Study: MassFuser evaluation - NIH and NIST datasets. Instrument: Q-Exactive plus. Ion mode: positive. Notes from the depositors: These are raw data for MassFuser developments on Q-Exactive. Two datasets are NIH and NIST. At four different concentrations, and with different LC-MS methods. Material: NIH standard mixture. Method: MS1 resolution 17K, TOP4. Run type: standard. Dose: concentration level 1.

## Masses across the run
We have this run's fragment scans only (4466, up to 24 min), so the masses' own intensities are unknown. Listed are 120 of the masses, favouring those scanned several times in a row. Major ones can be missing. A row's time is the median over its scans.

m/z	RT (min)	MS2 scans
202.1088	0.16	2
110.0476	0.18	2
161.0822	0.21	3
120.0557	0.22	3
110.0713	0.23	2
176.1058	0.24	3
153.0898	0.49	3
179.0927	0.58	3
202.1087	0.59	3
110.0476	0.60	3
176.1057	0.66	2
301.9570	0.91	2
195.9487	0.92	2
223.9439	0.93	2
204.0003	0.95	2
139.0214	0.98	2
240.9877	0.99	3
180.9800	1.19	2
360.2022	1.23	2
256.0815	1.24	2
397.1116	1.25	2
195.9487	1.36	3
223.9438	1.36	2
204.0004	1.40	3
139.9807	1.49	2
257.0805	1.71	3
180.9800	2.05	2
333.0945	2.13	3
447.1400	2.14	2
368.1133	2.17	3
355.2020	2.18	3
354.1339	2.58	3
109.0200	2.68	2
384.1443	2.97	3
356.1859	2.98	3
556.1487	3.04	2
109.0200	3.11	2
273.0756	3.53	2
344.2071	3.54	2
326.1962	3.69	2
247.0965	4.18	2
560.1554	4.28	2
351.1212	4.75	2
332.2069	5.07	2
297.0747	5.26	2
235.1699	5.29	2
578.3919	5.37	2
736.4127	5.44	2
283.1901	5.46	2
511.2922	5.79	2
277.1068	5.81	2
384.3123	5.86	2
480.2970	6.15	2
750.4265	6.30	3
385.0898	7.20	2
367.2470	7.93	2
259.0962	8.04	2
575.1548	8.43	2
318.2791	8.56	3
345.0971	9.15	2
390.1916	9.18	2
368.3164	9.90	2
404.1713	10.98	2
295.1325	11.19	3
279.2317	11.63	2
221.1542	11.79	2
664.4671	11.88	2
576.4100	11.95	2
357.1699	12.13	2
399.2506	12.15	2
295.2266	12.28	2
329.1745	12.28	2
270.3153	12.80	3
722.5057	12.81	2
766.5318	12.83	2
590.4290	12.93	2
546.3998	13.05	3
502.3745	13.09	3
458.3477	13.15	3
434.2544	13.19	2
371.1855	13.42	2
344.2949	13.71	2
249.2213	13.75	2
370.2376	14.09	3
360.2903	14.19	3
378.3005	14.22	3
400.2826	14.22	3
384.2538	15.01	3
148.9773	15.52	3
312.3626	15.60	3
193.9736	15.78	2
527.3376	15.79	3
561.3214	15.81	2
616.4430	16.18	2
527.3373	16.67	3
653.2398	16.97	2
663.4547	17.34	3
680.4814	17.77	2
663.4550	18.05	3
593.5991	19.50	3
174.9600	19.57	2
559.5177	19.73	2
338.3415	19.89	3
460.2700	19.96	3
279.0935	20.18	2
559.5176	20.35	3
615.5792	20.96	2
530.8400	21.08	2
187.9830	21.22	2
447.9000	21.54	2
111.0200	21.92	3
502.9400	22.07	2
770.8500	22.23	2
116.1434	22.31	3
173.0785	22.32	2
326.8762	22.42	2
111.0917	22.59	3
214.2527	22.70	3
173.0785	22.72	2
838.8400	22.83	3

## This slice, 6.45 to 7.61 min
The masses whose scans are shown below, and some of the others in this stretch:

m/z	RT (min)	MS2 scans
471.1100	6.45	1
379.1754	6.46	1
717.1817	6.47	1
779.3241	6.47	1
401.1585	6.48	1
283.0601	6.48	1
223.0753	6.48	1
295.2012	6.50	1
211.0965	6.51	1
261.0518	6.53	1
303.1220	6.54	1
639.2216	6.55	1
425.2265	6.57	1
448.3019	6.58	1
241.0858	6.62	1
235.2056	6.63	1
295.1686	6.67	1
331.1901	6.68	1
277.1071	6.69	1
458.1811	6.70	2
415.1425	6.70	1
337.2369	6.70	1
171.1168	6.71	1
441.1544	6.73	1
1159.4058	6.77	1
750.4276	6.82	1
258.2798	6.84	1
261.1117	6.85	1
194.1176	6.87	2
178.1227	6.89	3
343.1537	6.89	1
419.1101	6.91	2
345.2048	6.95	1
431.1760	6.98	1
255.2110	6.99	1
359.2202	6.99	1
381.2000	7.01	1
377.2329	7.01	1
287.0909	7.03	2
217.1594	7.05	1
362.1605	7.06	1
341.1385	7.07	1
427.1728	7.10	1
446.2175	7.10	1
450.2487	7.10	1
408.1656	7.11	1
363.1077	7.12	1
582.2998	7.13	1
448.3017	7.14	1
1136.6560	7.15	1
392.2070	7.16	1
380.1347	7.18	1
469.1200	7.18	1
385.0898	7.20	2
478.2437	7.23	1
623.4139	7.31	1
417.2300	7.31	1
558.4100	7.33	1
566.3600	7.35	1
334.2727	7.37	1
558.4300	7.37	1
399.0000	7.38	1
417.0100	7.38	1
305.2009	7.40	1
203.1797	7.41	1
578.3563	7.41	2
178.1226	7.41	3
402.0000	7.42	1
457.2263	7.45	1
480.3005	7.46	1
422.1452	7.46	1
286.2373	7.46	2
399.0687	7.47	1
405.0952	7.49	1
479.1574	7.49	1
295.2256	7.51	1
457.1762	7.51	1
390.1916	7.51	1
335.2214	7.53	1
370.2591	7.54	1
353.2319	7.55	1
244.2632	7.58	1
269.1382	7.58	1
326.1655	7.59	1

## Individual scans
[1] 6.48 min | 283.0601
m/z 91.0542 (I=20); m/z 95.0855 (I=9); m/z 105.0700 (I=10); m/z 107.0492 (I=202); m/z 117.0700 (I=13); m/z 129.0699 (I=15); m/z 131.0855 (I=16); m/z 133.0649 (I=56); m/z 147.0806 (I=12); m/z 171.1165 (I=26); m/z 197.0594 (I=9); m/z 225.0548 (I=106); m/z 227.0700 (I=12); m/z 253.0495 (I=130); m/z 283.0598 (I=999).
Composition C16H11O5+; not identified further.

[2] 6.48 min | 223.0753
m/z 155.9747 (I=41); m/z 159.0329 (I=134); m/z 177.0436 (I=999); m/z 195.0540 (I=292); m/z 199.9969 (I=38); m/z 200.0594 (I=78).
Best ion formula, uncertain: C15H11O2+. This ion alone may not settle the call. Some main peaks are unassigned, so the spectrum may be mixed.

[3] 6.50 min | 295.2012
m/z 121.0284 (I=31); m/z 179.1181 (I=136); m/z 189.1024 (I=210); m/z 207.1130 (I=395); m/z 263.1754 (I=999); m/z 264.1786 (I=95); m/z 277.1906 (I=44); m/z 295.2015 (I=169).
Mass differences fit CH4O to 263.1754. Tentative formulas, best first: C16H27N2O3+ 0.88. If right, neutral C16H26N2O3, [M+H]+. Assuming C16H27N2O3+: assigned ions: 277.1906 C16H25N2O2+, 263.1754 C15H23N2O2+, 207.1130 C11H15N2O2+, 179.1181 C10H15N2O+.

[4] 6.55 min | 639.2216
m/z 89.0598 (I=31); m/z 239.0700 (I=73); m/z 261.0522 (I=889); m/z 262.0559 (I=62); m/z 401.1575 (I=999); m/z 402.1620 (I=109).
Tentative formulas, best first: C23H40N2NaO17+ 0.12.

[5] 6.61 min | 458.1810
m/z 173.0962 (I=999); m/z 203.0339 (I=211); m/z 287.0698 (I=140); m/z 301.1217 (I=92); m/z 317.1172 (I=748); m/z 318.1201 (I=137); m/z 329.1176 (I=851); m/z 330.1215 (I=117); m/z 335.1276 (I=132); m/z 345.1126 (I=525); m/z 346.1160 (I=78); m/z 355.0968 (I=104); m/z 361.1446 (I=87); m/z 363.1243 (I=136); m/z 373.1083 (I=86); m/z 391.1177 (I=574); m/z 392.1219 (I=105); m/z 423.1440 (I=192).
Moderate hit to Butyrolactone III, COC(=O)C1(Cc2ccc(O)c(CC3OC3(C)C)c2)OC(=O)C(O)=C1c1ccc(O)cc1; C24H24O8 as [M+NH4]+. The formula is firmer than the structure. Belongs to Lipids and lipid-like molecules > Fatty Acyls.
Annotated peaks: 173.0962 C12H13O+ | 203.0339 C11H7O4+ | 301.1217 C21H17O2+ | 317.1172 C21H17O3+ | 329.1176 C22H17O3+ | 335.1276 C21H19O4+ (C3H9NO4 lost) | 345.1126 C22H17O4+ | 355.0968 C23H15O4+ | 363.1243 C22H19O5+ | 373.1083 C23H17O5+ | 391.1177 C23H19O6+ | 423.1440 C24H23O7+ (H2O + NH3 lost)

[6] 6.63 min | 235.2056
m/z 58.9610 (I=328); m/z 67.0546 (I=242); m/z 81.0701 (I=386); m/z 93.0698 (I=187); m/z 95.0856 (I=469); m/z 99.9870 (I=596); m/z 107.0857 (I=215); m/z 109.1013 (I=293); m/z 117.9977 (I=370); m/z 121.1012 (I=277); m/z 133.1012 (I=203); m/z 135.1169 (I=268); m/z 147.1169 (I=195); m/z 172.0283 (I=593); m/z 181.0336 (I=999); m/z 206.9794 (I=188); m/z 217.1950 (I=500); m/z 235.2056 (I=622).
Composition C16H27O+; not identified further. Estimated probability 0.96.
Annotated peaks: 67.0546 C5H7+ (C11H20O lost) | 81.0701 C6H9+ (C10H18O lost) | 93.0698 C7H9+ (C9H18O lost) | 95.0856 C7H11+ (C9H16O lost) | 107.0857 C8H11+ (C8H16O lost) | 109.1013 C8H13+ (C8H14O lost) | 121.1012 C9H13+ (C7H14O lost) | 133.1012 C10H13+ (C6H14O lost) | 135.1169 C10H15+ (C6H12O lost) | 147.1169 C11H15+ (C5H12O lost) | 217.1950 C16H25+ (H2O lost) | 235.2056 C16H27O+ precursor

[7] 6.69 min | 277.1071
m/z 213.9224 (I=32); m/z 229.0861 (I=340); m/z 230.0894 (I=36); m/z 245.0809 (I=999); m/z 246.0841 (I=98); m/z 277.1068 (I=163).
C15H17O5+; most likely C15H16O5 as [M+H]+. No structure assigned. Estimated probability 0.97.
Ranked candidates for C15H16O5 [M+H]+: C=C(C)C(Cc1cc2ccc(=O)oc2cc1OC)OO (8%) | COc1cc2oc(=O)ccc2cc1C=CC(C)(C)OO (in silico) (7%) | none of these (85%)
Annotated peaks: 229.0861 C14H13O3+ (CH4O2 lost) | 245.0809 C14H13O4+ (CH4O lost) | 277.1068 C15H17O5+ precursor

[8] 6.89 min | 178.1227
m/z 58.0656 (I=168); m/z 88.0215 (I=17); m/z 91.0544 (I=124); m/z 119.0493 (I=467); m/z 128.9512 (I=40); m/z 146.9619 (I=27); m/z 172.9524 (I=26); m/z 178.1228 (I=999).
Composition C11H16NO+; not identified further. Estimated probability 1.00. Class: Benzene and substituted derivatives.
Ranked candidates for C11H16NO [M]+: (3-formylphenyl)methyl-trimethylazanium, C[N+](C)(C)Cc1cccc(C=O)c1 (34%) | (2-formylphenyl)methyl-trimethylazanium, C[N+](C)(C)Cc1ccccc1C=O (27%) | trimethyl(phenacyl)azanium, C[N+](C)(C)CC(=O)c1ccccc1 (16%) | (4-formylphenyl)methyl-trimethylazanium, C[N+](C)(C)Cc1ccc(C=O)cc1 (4%) | none of these (19%)
Annotated peaks: 58.0656 C3H8N+ (C8H8O lost) | 91.0544 C7H7+ (C4H9NO lost) | 119.0493 C8H7O+ (C3H9N lost) | 178.1228 C11H16NO+ precursor

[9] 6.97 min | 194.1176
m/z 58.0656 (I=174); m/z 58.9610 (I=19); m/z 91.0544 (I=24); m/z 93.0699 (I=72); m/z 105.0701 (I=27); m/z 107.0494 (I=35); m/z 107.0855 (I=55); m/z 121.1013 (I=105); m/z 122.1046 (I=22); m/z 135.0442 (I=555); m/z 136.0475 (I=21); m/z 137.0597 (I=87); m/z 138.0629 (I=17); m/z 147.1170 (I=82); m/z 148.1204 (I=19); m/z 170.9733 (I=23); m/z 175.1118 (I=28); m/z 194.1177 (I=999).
Composition C11H16NO2+; not identified further. Estimated probability 0.99.
Ranked candidates for C11H16NO2 [M]+: (4-carboxyphenyl)methyl-trimethylazanium, C[N+](C)(C)Cc1ccc(C(=O)O)cc1 (36%) | (3-carboxyphenyl)methyl-trimethylazanium, C[N+](C)(C)Cc1cccc(C(=O)O)c1 (4%) | none of these (60%)
Annotated peaks: 58.0656 C3H8N+ (C8H8O2 lost) | 91.0544 C7H7+ (C4H9NO2 lost) | 93.0699 C7H9+ (C4H7NO2 lost) | 105.0701 C8H9+ (C3H7NO2 lost) | 107.0494 C7H7O+ (C4H9NO lost) | 107.0855 C8H11+ (C3H5NO2 lost) | 121.1013 C9H13+ (C2H3NO2 lost) | 135.0442 C8H7O2+ (C3H9N lost) | 137.0597 C8H9O2+ (C3H7N lost) | 194.1177 C11H16NO2+ precursor

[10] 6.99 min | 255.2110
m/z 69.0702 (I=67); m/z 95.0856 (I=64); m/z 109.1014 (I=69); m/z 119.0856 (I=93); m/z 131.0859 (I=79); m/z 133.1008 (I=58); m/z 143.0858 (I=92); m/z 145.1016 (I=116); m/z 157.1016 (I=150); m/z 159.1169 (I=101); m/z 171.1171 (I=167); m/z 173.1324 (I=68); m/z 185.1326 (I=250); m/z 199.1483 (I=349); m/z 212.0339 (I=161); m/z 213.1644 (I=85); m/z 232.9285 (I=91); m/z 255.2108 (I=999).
Composition C19H27+; not identified further. Estimated probability 0.99.
Annotated peaks: 69.0702 C5H9+ (C14H18 lost) | 95.0856 C7H11+ (C12H16 lost) | 109.1014 C8H13+ (C11H14 lost) | 119.0856 C9H11+ (C10H16 lost) | 131.0859 C10H11+ (C9H16 lost) | 133.1008 C10H13+ (C9H14 lost) | 143.0858 C11H11+ (C8H16 lost) | 145.1016 C11H13+ (C8H14 lost) | 157.1016 C12H13+ (C7H14 lost) | 159.1169 C12H15+ (C7H12 lost) | 171.1171 C13H15+ (C6H12 lost) | 173.1324 C13H17+ (C6H10 lost) | 185.1326 C14H17+ (C5H10 lost) | 199.1483 C15H19+ (C4H8 lost) | 213.1644 C16H21+ (C3H6 lost) | 255.2108 C19H27+ precursor

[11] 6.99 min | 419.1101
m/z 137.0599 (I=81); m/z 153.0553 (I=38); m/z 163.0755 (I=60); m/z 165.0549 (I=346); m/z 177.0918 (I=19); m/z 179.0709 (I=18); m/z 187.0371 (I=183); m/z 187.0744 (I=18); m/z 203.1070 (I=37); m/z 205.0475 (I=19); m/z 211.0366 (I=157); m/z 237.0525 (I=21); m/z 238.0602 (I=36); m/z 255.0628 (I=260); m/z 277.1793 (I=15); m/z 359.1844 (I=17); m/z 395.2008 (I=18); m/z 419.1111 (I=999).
C22H20NaO7+; most likely C22H20O7 as [M+Na]+. No structure assigned. Estimated probability 0.95. Class: Azaphilones.
Annotated peaks: 137.0599 C8H9O2+ | 153.0553 C8H9O3+ | 163.0755 C10H11O2+ | 165.0549 C9H9O3+ | 177.0918 C11H13O2+ | 179.0709 C10H11O3+ | 187.0371 C9H8NaO3+ | 203.1070 C13H15O2+ | 205.0475 C9H10NaO4+ | 211.0366 C11H8NaO3+ | 237.0525 C13H10NaO3+ (C9H10O4 lost) | 238.0602 C13H11NaO3+• | 255.0628 C13H12NaO4+ (C9H8O3 lost) | 419.1111 C22H20NaO7+ precursor

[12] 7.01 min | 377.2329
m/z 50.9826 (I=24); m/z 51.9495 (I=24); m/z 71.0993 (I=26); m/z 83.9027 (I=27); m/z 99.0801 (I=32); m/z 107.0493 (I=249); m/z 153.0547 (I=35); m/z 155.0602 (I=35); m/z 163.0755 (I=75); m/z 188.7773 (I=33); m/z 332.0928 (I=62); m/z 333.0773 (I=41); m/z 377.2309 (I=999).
Best ion formula, uncertain: C22H33O5+. Estimated probability 0.56.
Annotated peaks: 99.0801 C6H11O+ | 107.0493 C7H7O+ | 153.0547 C8H9O3+ | 163.0755 C10H11O2+ | 377.2309 C22H33O5+ precursor

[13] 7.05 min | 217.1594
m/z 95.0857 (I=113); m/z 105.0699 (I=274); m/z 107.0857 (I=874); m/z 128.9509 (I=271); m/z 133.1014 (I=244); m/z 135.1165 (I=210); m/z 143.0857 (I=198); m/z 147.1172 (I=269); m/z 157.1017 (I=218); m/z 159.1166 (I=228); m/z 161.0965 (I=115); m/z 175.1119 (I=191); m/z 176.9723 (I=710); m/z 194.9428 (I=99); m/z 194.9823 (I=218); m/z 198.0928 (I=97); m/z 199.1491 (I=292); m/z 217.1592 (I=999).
Composition C15H21O+; not identified further. Estimated probability 0.99. Class: Prenol lipids.
Annotated peaks: 95.0857 C7H11+ (C8H10O lost) | 105.0699 C8H9+ (C7H12O lost) | 107.0857 C8H11+ (C7H10O lost) | 133.1014 C10H13+ (C5H8O lost) | 135.1165 C10H15+ (C5H6O lost) | 143.0857 C11H11+ (C4H10O lost) | 147.1172 C11H15+ (C4H6O lost) | 157.1017 C12H13+ (C3H8O lost) | 159.1166 C12H15+ (C3H6O lost) | 161.0965 C11H13O+ (C4H8 lost) | 175.1119 C12H15O+ (C3H6 lost) | 199.1491 C15H19+ (H2O lost) | 217.1592 C15H21O+ precursor

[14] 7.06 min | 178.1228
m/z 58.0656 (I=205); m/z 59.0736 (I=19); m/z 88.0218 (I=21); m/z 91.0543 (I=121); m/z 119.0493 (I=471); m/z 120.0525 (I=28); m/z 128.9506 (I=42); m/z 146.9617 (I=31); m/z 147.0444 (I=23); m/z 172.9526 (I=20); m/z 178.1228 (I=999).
Composition C11H16NO+; not identified further. Estimated probability 1.00.
Ranked candidates for C11H16NO [M]+: (3-formylphenyl)methyl-trimethylazanium, C[N+](C)(C)Cc1cccc(C=O)c1 (34%) | (2-formylphenyl)methyl-trimethylazanium, C[N+](C)(C)Cc1ccccc1C=O (27%) | trimethyl(phenacyl)azanium, C[N+](C)(C)CC(=O)c1ccccc1 (16%) | (4-formylphenyl)methyl-trimethylazanium, C[N+](C)(C)Cc1ccc(C=O)cc1 (4%) | none of these (19%)
Annotated peaks: 58.0656 C3H8N+ (C8H8O lost) | 91.0543 C7H7+ (C4H9NO lost) | 119.0493 C8H7O+ (C3H9N lost) | 178.1228 C11H16NO+ precursor

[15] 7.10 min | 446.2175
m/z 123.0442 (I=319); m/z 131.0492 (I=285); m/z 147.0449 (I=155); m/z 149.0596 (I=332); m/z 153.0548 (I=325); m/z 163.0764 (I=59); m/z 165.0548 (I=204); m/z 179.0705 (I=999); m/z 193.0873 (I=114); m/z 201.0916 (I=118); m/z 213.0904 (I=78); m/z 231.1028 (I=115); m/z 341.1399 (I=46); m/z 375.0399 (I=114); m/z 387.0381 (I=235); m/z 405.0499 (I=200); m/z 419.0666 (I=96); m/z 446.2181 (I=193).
Tentative formulas, best first: C24H32NO7+ 0.69. Assuming C24H32NO7+: assigned ions: 341.1399 C20H21O5+, 231.1028 C14H15O3+, 213.0904 C14H13O2+, 201.0916 C13H13O2+, 179.0705 C10H11O3+, 165.0548 C9H9O3+, 163.0764 C10H11O2+, 153.0548 C8H9O3+, 149.0596 C9H9O2+, 147.0449 C9H7O2+, 131.0492 C9H7O+, 123.0442 C7H7O2+.

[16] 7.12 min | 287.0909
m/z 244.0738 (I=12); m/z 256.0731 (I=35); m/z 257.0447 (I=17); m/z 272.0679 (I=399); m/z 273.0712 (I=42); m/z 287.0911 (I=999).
Composition C16H15O5+; not identified further. Possibly formed in the source. Estimated probability 1.00.
Annotated peaks: 257.0447 C14H9O5+ (C2H6 lost) | 272.0679 C15H12O5+• | 287.0911 C16H15O5+ precursor

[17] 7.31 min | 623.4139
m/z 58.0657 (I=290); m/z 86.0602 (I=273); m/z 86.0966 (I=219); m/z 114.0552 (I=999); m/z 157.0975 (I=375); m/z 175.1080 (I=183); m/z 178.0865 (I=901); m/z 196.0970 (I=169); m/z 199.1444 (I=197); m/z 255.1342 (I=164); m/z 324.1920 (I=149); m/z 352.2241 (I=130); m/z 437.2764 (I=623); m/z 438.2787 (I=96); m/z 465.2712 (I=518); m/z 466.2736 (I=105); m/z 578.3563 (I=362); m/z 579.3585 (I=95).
C31H55N6O7+; most likely C31H51N5O7 as [M+NH4]+. No structure assigned. Estimated probability 0.80.
Annotated peaks: 58.0657 C3H8N+ | 86.0602 C4H8NO+ | 86.0966 C5H12N+ | 114.0552 C5H8NO2+ | 157.0975 C7H13N2O2+ | 175.1080 C7H15N2O3+ | 178.0865 C10H12NO2+ | 196.0970 C10H14NO3+ | 199.1444 C10H19N2O2+ | 255.1342 C12H19N2O4+ | 324.1920 C16H26N3O4+ | 352.2241 C18H30N3O4+ | 437.2764 C22H37N4O5+ (C9H18N2O2 lost) | 465.2712 C23H37N4O6+ (C8H18N2O lost) | 578.3563 C29H48N5O7+ (C2H7N lost)

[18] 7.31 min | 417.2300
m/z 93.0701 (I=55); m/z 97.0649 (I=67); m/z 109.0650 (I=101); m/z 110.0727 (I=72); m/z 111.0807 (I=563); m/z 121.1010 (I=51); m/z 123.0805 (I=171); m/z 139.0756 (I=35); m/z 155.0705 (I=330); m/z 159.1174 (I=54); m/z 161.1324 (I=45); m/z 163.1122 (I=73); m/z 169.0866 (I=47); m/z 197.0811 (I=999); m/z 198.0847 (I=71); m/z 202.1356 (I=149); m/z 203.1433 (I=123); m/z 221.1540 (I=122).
Composition C24H33O6+; not identified further. Estimated probability 1.00. Class: Fatty Acyls.
Annotated peaks: 93.0701 C7H9+ | 97.0649 C6H9O+ | 109.0650 C7H9O+ | 111.0807 C7H11O+ | 121.1010 C9H13+ | 123.0805 C8H11O+ | 155.0705 C8H11O3+ | 159.1174 C12H15+ | 161.1324 C12H17+ | 163.1122 C11H15O+ | 169.0866 C9H13O3+ | 197.0811 C10H13O4+ | 202.1356 C14H18O+• | 203.1433 C14H19O+ | 221.1540 C14H21O2+ (C10H12O4 lost)

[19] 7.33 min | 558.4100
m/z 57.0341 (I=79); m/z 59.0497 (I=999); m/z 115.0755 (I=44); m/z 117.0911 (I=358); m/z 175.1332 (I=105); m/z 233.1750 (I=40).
Small ions: 117.0911 C6H13O2+, 59.0497 C3H7O+, 57.0341 C3H5O+.

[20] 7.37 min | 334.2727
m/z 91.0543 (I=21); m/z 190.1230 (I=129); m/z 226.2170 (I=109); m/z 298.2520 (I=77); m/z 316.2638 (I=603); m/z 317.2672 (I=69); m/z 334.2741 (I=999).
Composition C21H36NO2+; not identified further. Estimated probability 0.95.
Annotated peaks: 190.1230 C12H16NO+ (C9H20O lost) | 226.2170 C14H28NO+ (C7H8O lost) | 298.2520 C21H32N+ (2 H2O lost) | 316.2638 C21H34NO+ (H2O lost) | 334.2741 C21H36NO2+ precursor

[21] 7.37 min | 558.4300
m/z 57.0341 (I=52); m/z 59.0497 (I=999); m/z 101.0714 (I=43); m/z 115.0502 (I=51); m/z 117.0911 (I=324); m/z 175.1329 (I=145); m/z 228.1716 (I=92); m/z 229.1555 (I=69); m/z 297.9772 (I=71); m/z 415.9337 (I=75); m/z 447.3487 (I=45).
Small ions: 117.0911 C6H13O2+, 115.0502 C4H7N2O2+, 59.0497 C3H7O+, 57.0341 C3H5O+.

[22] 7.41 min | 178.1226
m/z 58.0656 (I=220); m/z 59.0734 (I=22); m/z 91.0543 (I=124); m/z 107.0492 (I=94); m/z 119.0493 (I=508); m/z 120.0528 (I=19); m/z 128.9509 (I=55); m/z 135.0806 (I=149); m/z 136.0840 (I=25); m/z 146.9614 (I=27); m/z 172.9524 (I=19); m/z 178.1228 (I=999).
Composition C11H16NO+; not identified further. Estimated probability 1.00.
Ranked candidates for C11H16NO [M]+: (3-formylphenyl)methyl-trimethylazanium, C[N+](C)(C)Cc1cccc(C=O)c1 (34%) | (2-formylphenyl)methyl-trimethylazanium, C[N+](C)(C)Cc1ccccc1C=O (27%) | trimethyl(phenacyl)azanium, C[N+](C)(C)CC(=O)c1ccccc1 (16%) | (4-formylphenyl)methyl-trimethylazanium, C[N+](C)(C)Cc1ccc(C=O)cc1 (4%) | none of these (19%)
Annotated peaks: 58.0656 C3H8N+ (C8H8O lost) | 91.0543 C7H7+ (C4H9NO lost) | 107.0492 C7H7O+ (C4H9N lost) | 119.0493 C8H7O+ (C3H9N lost) | 135.0806 C9H11O+ (C2H5N lost) | 178.1228 C11H16NO+ precursor

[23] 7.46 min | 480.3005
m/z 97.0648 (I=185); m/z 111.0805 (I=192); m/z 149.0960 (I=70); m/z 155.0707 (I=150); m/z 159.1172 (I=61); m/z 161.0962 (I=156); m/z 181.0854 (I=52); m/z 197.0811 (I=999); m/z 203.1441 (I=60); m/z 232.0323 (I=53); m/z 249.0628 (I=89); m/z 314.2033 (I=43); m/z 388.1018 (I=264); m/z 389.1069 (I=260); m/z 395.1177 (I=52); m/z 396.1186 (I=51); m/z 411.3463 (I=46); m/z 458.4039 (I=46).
Small ions: 159.1172 C12H15+, 155.0707 C8H11O3+, 111.0805 C7H11O+, 97.0648 C6H9O+.

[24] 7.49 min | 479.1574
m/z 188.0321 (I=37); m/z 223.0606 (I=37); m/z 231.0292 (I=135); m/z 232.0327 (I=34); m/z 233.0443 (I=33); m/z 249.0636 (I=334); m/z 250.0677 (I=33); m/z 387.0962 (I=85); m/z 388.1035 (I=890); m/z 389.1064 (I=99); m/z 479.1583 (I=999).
C27H24N2NaO5+; most likely C27H24N2O5 as [M+Na]+. No structure assigned. Estimated probability 0.85.
Annotated peaks: 188.0321 C8H7NNaO3+ | 223.0606 C11H11O5+ | 231.0292 C12H7O5+ | 249.0636 C13H10N2NaO2+ | 388.1035 C20H17N2NaO5+• | 479.1583 C27H24N2NaO5+ precursor

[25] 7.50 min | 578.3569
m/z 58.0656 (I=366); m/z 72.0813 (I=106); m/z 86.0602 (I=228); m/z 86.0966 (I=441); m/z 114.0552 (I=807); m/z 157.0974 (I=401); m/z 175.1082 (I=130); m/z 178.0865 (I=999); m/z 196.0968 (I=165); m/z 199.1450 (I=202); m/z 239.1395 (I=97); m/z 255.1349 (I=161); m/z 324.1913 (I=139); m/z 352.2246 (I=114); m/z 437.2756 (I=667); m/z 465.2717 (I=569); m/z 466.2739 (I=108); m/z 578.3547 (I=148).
Putatively destruxin A (C29H47N5O7, [M+H]+): C=CCC1OC(=O)CCNC(=O)C(C)N(C)C(=O)C(C(C)C)N(C)C(=O)C(C(C)CC)NC(=O)C2CCCN2C1=O Isomers are not excluded. Class: Organic acids and derivatives / Peptidomimetics.
Annotated peaks: 58.0656 C3H8N+ | 86.0602 C4H8NO+ | 86.0966 C5H12N+ | 114.0552 C5H8NO2+ | 157.0974 C7H13N2O2+ | 175.1082 C7H15N2O3+ | 178.0865 C10H12NO2+ | 196.0968 C10H14NO3+ | 199.1450 C10H19N2O2+ | 239.1395 C12H19N2O3+ | 255.1349 C12H19N2O4+ | 324.1913 C16H26N3O4+ | 437.2756 C22H37N4O5+ (C7H11NO2 lost) | 465.2717 C23H37N4O6+ (C6H11NO lost) | 578.3547 C29H48N5O7+ precursor

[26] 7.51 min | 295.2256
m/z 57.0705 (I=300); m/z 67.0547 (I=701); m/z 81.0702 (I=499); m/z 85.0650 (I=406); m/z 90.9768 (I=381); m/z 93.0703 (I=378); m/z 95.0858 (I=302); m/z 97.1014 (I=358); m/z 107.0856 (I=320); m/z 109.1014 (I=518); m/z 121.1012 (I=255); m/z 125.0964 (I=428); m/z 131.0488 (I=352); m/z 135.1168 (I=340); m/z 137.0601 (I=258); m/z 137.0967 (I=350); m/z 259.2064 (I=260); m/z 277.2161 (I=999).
Composition C18H31O3+; not identified further. This scan alone may not settle the call. Estimated probability 0.90.
Annotated peaks: 57.0705 C4H9+ | 67.0547 C5H7+ | 81.0702 C6H9+ | 85.0650 C5H9O+ | 93.0703 C7H9+ | 95.0858 C7H11+ | 97.1014 C7H13+ (C11H18O3 lost) | 107.0856 C8H11+ (C10H20O3 lost) | 109.1014 C8H13+ (C10H18O3 lost) | 121.1012 C9H13+ (C9H18O3 lost) | 125.0964 C8H13O+ (C10H18O2 lost) | 131.0488 C9H7O+ | 135.1168 C10H15+ (C8H16O3 lost) | 137.0601 C8H9O2+ (C10H22O lost) | 137.0967 C9H13O+ (C9H18O2 lost) | 259.2064 C18H27O+ (2 H2O lost) | 277.2161 C18H29O2+ (H2O lost)

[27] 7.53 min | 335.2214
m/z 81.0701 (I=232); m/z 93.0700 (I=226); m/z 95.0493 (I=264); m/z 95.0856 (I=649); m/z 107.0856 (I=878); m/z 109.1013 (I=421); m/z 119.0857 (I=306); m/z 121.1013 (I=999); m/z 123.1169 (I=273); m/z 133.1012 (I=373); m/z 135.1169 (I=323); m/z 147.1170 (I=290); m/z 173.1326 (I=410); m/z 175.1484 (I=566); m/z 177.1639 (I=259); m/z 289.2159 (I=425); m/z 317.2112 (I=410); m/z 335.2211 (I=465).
Composition C20H31O4+; not identified further. Estimated probability 1.00.
Annotated peaks: 81.0701 C6H9+ | 93.0700 C7H9+ | 95.0493 C6H7O+ | 95.0856 C7H11+ | 107.0856 C8H11+ | 109.1013 C8H13+ | 119.0857 C9H11+ | 121.1013 C9H13+ | 123.1169 C9H15+ | 133.1012 C10H13+ | 135.1169 C10H15+ | 147.1170 C11H15+ (C9H16O4 lost) | 173.1326 C13H17+ (C7H14O4 lost) | 175.1484 C13H19+ (C7H12O4 lost) | 177.1639 C13H21+ (C7H10O4 lost) | 289.2159 C19H29O2+ (CH2O2 lost) | 317.2112 C20H29O3+ (H2O lost) | 335.2211 C20H31O4+ precursor

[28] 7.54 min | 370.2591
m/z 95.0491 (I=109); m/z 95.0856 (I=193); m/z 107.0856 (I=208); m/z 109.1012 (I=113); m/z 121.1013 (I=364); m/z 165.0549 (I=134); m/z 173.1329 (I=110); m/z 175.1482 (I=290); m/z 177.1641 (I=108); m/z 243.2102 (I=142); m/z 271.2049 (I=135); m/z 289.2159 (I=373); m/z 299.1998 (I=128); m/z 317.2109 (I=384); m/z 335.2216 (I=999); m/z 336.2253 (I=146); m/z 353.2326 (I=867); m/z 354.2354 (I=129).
C20H36NO5+; most likely C20H32O5 as [M+NH4]+. No structure assigned. Estimated probability 0.98.
Annotated peaks: 95.0491 C6H7O+ | 95.0856 C7H11+ | 107.0856 C8H11+ | 109.1012 C8H13+ | 121.1013 C9H13+ | 165.0549 C9H9O3+ | 173.1329 C13H17+ | 175.1482 C13H19+ (C7H17NO5 lost) | 177.1641 C13H21+ (C7H15NO5 lost) | 243.2102 C18H27+ | 271.2049 C19H27O+ | 289.2159 C19H29O2+ | 299.1998 C20H27O2+ | 317.2109 C20H29O3+ (2 H2O + NH3 lost) | 335.2216 C20H31O4+ (H2O + NH3 lost) | 353.2326 C20H33O5+ (NH3 lost)

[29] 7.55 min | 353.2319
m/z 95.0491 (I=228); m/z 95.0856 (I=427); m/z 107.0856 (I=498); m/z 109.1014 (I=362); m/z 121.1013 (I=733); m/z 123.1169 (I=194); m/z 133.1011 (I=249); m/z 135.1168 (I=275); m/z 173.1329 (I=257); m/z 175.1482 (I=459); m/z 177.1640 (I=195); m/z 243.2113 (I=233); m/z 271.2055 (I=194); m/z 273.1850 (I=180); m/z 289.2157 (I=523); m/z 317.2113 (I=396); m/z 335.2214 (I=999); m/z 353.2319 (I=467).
Comes out with scan 28, and the two masses fit one molecule, C20H32O5, as [M+NH4]+ there and [M+H]+ here. That would make the ion C20H33O5+.
Annotated peaks: 95.0491 C6H7O+ | 95.0856 C7H11+ | 107.0856 C8H11+ | 109.1014 C8H13+ | 121.1013 C9H13+ | 123.1169 C9H15+ | 133.1011 C10H13+ | 135.1168 C10H15+ | 173.1329 C13H17+ (C7H16O5 lost) | 175.1482 C13H19+ (C7H14O5 lost) | 177.1640 C13H21+ (C7H12O5 lost) | 243.2113 C18H27+ (C2H6O5 lost) | 271.2055 C19H27O+ | 273.1850 C18H25O2+ | 289.2157 C19H29O2+ (CH2O2 + H2O lost) | 317.2113 C20H29O3+ (2 H2O lost) | 335.2214 C20H31O4+ (H2O lost) | 353.2319 C20H33O5+ precursor

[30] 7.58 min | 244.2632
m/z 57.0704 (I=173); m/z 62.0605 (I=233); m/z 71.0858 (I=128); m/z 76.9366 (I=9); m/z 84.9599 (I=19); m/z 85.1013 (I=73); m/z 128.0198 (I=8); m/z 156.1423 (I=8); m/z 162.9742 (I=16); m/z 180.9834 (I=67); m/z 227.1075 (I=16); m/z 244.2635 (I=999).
C15H34NO+; most likely C15H33NO as [M+H]+. No structure assigned. Estimated probability 0.97.
Ranked candidates for C15H33NO [M+H]+: 2-(tridecan-2-ylamino)ethanol, CCCCCCCCCCCC(C)NCCO (15%) | none of these (85%)
Annotated peaks: 57.0704 C4H9+ (C11H25NO lost) | 62.0605 C2H8NO+ (C13H26 lost) | 71.0858 C5H11+ (C10H23NO lost) | 85.1013 C6H13+ (C9H21NO lost) | 244.2635 C15H34NO+ precursor

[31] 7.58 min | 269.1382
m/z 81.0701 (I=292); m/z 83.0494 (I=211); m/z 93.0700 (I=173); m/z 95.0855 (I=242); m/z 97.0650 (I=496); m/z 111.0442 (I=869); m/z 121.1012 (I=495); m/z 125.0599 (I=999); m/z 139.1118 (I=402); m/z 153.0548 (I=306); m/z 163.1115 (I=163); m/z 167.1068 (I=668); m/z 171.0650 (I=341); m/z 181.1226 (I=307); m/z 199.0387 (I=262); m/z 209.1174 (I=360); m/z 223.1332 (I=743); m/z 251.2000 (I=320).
Composition C14H21O5+; not identified further. Estimated probability 1.00.
Annotated peaks: 81.0701 C6H9+ (C8H12O5 lost) | 83.0494 C5H7O+ (C9H14O4 lost) | 93.0700 C7H9+ (C7H12O5 lost) | 95.0855 C7H11+ (C7H10O5 lost) | 97.0650 C6H9O+ (C8H12O4 lost) | 111.0442 C6H7O2+ (C8H14O3 lost) | 121.1012 C9H13+ (C5H8O5 lost) | 125.0599 C7H9O2+ (C7H12O3 lost) | 139.1118 C9H15O+ (C5H6O4 lost) | 153.0548 C8H9O3+ (C6H12O2 lost) | 163.1115 C11H15O+ (C3H6O4 lost) | 167.1068 C10H15O2+ (C4H6O3 lost) | 171.0650 C8H11O4+ (C6H10O lost) | 181.1226 C11H17O2+ (C3H4O3 lost) | 209.1174 C12H17O3+ (C2H4O2 lost) | 223.1332 C13H19O3+ (CH2O2 lost)

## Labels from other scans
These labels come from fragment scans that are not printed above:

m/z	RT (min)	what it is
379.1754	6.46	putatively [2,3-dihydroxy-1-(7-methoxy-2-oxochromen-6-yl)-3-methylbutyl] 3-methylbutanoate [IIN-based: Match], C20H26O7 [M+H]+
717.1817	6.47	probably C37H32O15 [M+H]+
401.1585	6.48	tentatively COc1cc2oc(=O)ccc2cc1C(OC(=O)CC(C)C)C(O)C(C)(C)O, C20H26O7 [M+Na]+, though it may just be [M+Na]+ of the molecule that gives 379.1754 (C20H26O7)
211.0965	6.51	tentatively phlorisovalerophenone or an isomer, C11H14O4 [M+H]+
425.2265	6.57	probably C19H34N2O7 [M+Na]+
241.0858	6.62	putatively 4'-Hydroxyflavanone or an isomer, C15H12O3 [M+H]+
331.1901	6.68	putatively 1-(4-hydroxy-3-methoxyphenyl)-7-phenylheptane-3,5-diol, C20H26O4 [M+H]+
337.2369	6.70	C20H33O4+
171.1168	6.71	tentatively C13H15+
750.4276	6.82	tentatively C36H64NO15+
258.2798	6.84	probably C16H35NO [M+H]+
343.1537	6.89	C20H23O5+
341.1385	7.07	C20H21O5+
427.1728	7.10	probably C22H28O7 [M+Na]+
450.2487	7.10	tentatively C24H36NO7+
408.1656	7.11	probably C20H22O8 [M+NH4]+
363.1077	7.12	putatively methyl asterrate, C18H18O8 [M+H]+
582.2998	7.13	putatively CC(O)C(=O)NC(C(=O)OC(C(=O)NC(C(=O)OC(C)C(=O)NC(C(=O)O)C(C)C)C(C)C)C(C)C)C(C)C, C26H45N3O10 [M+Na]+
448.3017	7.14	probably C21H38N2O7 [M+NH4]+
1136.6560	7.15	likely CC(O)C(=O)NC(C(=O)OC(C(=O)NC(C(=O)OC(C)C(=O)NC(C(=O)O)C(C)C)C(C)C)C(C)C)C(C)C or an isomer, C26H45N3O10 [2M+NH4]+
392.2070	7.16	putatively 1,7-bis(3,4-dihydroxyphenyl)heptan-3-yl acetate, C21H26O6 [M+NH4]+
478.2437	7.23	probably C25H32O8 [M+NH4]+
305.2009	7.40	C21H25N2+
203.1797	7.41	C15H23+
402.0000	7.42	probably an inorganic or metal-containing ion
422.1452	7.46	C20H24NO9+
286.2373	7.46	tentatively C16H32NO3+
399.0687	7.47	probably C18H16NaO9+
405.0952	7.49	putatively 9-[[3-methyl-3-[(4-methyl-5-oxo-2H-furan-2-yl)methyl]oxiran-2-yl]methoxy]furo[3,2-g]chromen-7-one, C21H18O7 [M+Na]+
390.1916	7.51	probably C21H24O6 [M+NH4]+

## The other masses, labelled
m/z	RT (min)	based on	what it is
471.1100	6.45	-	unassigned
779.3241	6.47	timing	probably [2M+Na]+ of the molecule that gives 379.1754 (C20H26O7)
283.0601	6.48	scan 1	probably C16H11O5+
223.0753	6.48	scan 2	tentatively C15H11O2+ (the spectrum may be mixed)
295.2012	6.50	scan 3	unassigned
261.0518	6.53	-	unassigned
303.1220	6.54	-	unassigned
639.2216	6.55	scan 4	unassigned
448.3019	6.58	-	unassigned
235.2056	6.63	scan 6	C16H27O+
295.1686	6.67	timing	probably [M+H-2H2O]+ of the molecule that gives 331.1901 (C20H26O4)
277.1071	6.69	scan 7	probably C15H16O5 [M+H]+
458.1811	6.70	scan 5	tentatively Butyrolactone III or an isomer, C24H24O8 [M+NH4]+
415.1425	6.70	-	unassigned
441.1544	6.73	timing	probably [M+H]+ of the molecule that gives 458.1811 (tentatively Butyrolactone III or an isomer)
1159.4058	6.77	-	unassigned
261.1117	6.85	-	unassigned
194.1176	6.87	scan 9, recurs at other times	C11H16NO2+ (perhaps background, or a peak's tail)
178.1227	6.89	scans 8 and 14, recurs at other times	C11H16NO+ (perhaps background, or a peak's tail)
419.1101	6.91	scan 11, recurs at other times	probably C22H20O7 [M+Na]+ (perhaps background, or a peak's tail)
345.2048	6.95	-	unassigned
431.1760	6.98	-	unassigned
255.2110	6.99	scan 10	C19H27+
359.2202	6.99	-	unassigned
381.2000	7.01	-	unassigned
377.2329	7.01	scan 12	tentatively C22H33O5+
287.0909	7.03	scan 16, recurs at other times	C16H15O5+ (perhaps background, or a peak's tail)
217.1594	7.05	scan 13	C15H21O+
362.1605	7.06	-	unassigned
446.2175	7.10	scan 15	unassigned
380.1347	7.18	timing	probably [M+NH4]+ of the molecule that gives 363.1077 (putatively methyl asterrate)
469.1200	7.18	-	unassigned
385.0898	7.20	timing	probably [M+Na]+ of the molecule that gives 363.1077 (putatively methyl asterrate)
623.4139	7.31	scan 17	probably C31H51N5O7 [M+NH4]+
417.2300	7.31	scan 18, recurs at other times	C24H33O6+ (perhaps background, or a peak's tail)
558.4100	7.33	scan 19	unassigned
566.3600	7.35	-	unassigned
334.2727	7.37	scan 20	C21H36NO2+
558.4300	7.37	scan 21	unassigned
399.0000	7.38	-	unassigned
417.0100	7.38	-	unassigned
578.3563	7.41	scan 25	putatively destruxin A or an isomer, C29H47N5O7 [M+H]+
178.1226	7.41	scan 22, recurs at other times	C11H16NO+ (perhaps background, or a peak's tail)
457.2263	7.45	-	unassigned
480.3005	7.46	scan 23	unassigned
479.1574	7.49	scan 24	probably C27H24N2O5 [M+Na]+
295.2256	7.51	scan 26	probably C18H31O3+
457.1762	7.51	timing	probably [M+H]+ of the molecule that gives 479.1574 (C27H24N2O5)
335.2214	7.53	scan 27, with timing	probably [M+H-H2O]+ of the molecule that gives 370.2591 (C20H32O5)
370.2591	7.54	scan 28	probably C20H32O5 [M+NH4]+
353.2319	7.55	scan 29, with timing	probably [M+H]+ of the molecule that gives 370.2591 (C20H32O5)
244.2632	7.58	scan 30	probably C15H33NO [M+H]+
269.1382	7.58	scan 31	C14H21O5+
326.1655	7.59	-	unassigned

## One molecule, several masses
- At 6.46 min, 2 masses probably come from one molecule, putatively [2,3-dihydroxy-1-(7-methoxy-2-oxochromen-6-yl)-3-methylbutyl] 3-methylbutanoate [IIN-based: Match] (C20H26O7): 379.1754 [M+H]+ and 779.3241 [2M+Na]+.
- At 6.68 min, 2 masses probably come from one molecule, putatively 1-(4-hydroxy-3-methoxyphenyl)-7-phenylheptane-3,5-diol (C20H26O4): 331.1901 [M+H]+ and 295.1686 [M+H-2H2O]+.
- At 6.70 min, 2 masses probably come from one molecule, tentatively Butyrolactone III or an isomer (C24H24O8): 458.1811 [M+NH4]+ and 441.1544 [M+H]+.
- At 7.12 min, 3 masses probably come from one molecule, putatively methyl asterrate (C18H18O8): 363.1077 [M+H]+, 385.0898 [M+Na]+ and 380.1347 [M+NH4]+.
- At 7.49 min, 2 masses probably come from one molecule, C27H24N2O5: 479.1574 [M+Na]+ and 457.1762 [M+H]+.
- At 7.54 min, 3 masses probably come from one molecule, C20H32O5: 370.2591 [M+NH4]+, 353.2319 [M+H]+ and 335.2214 [M+H-H2O]+.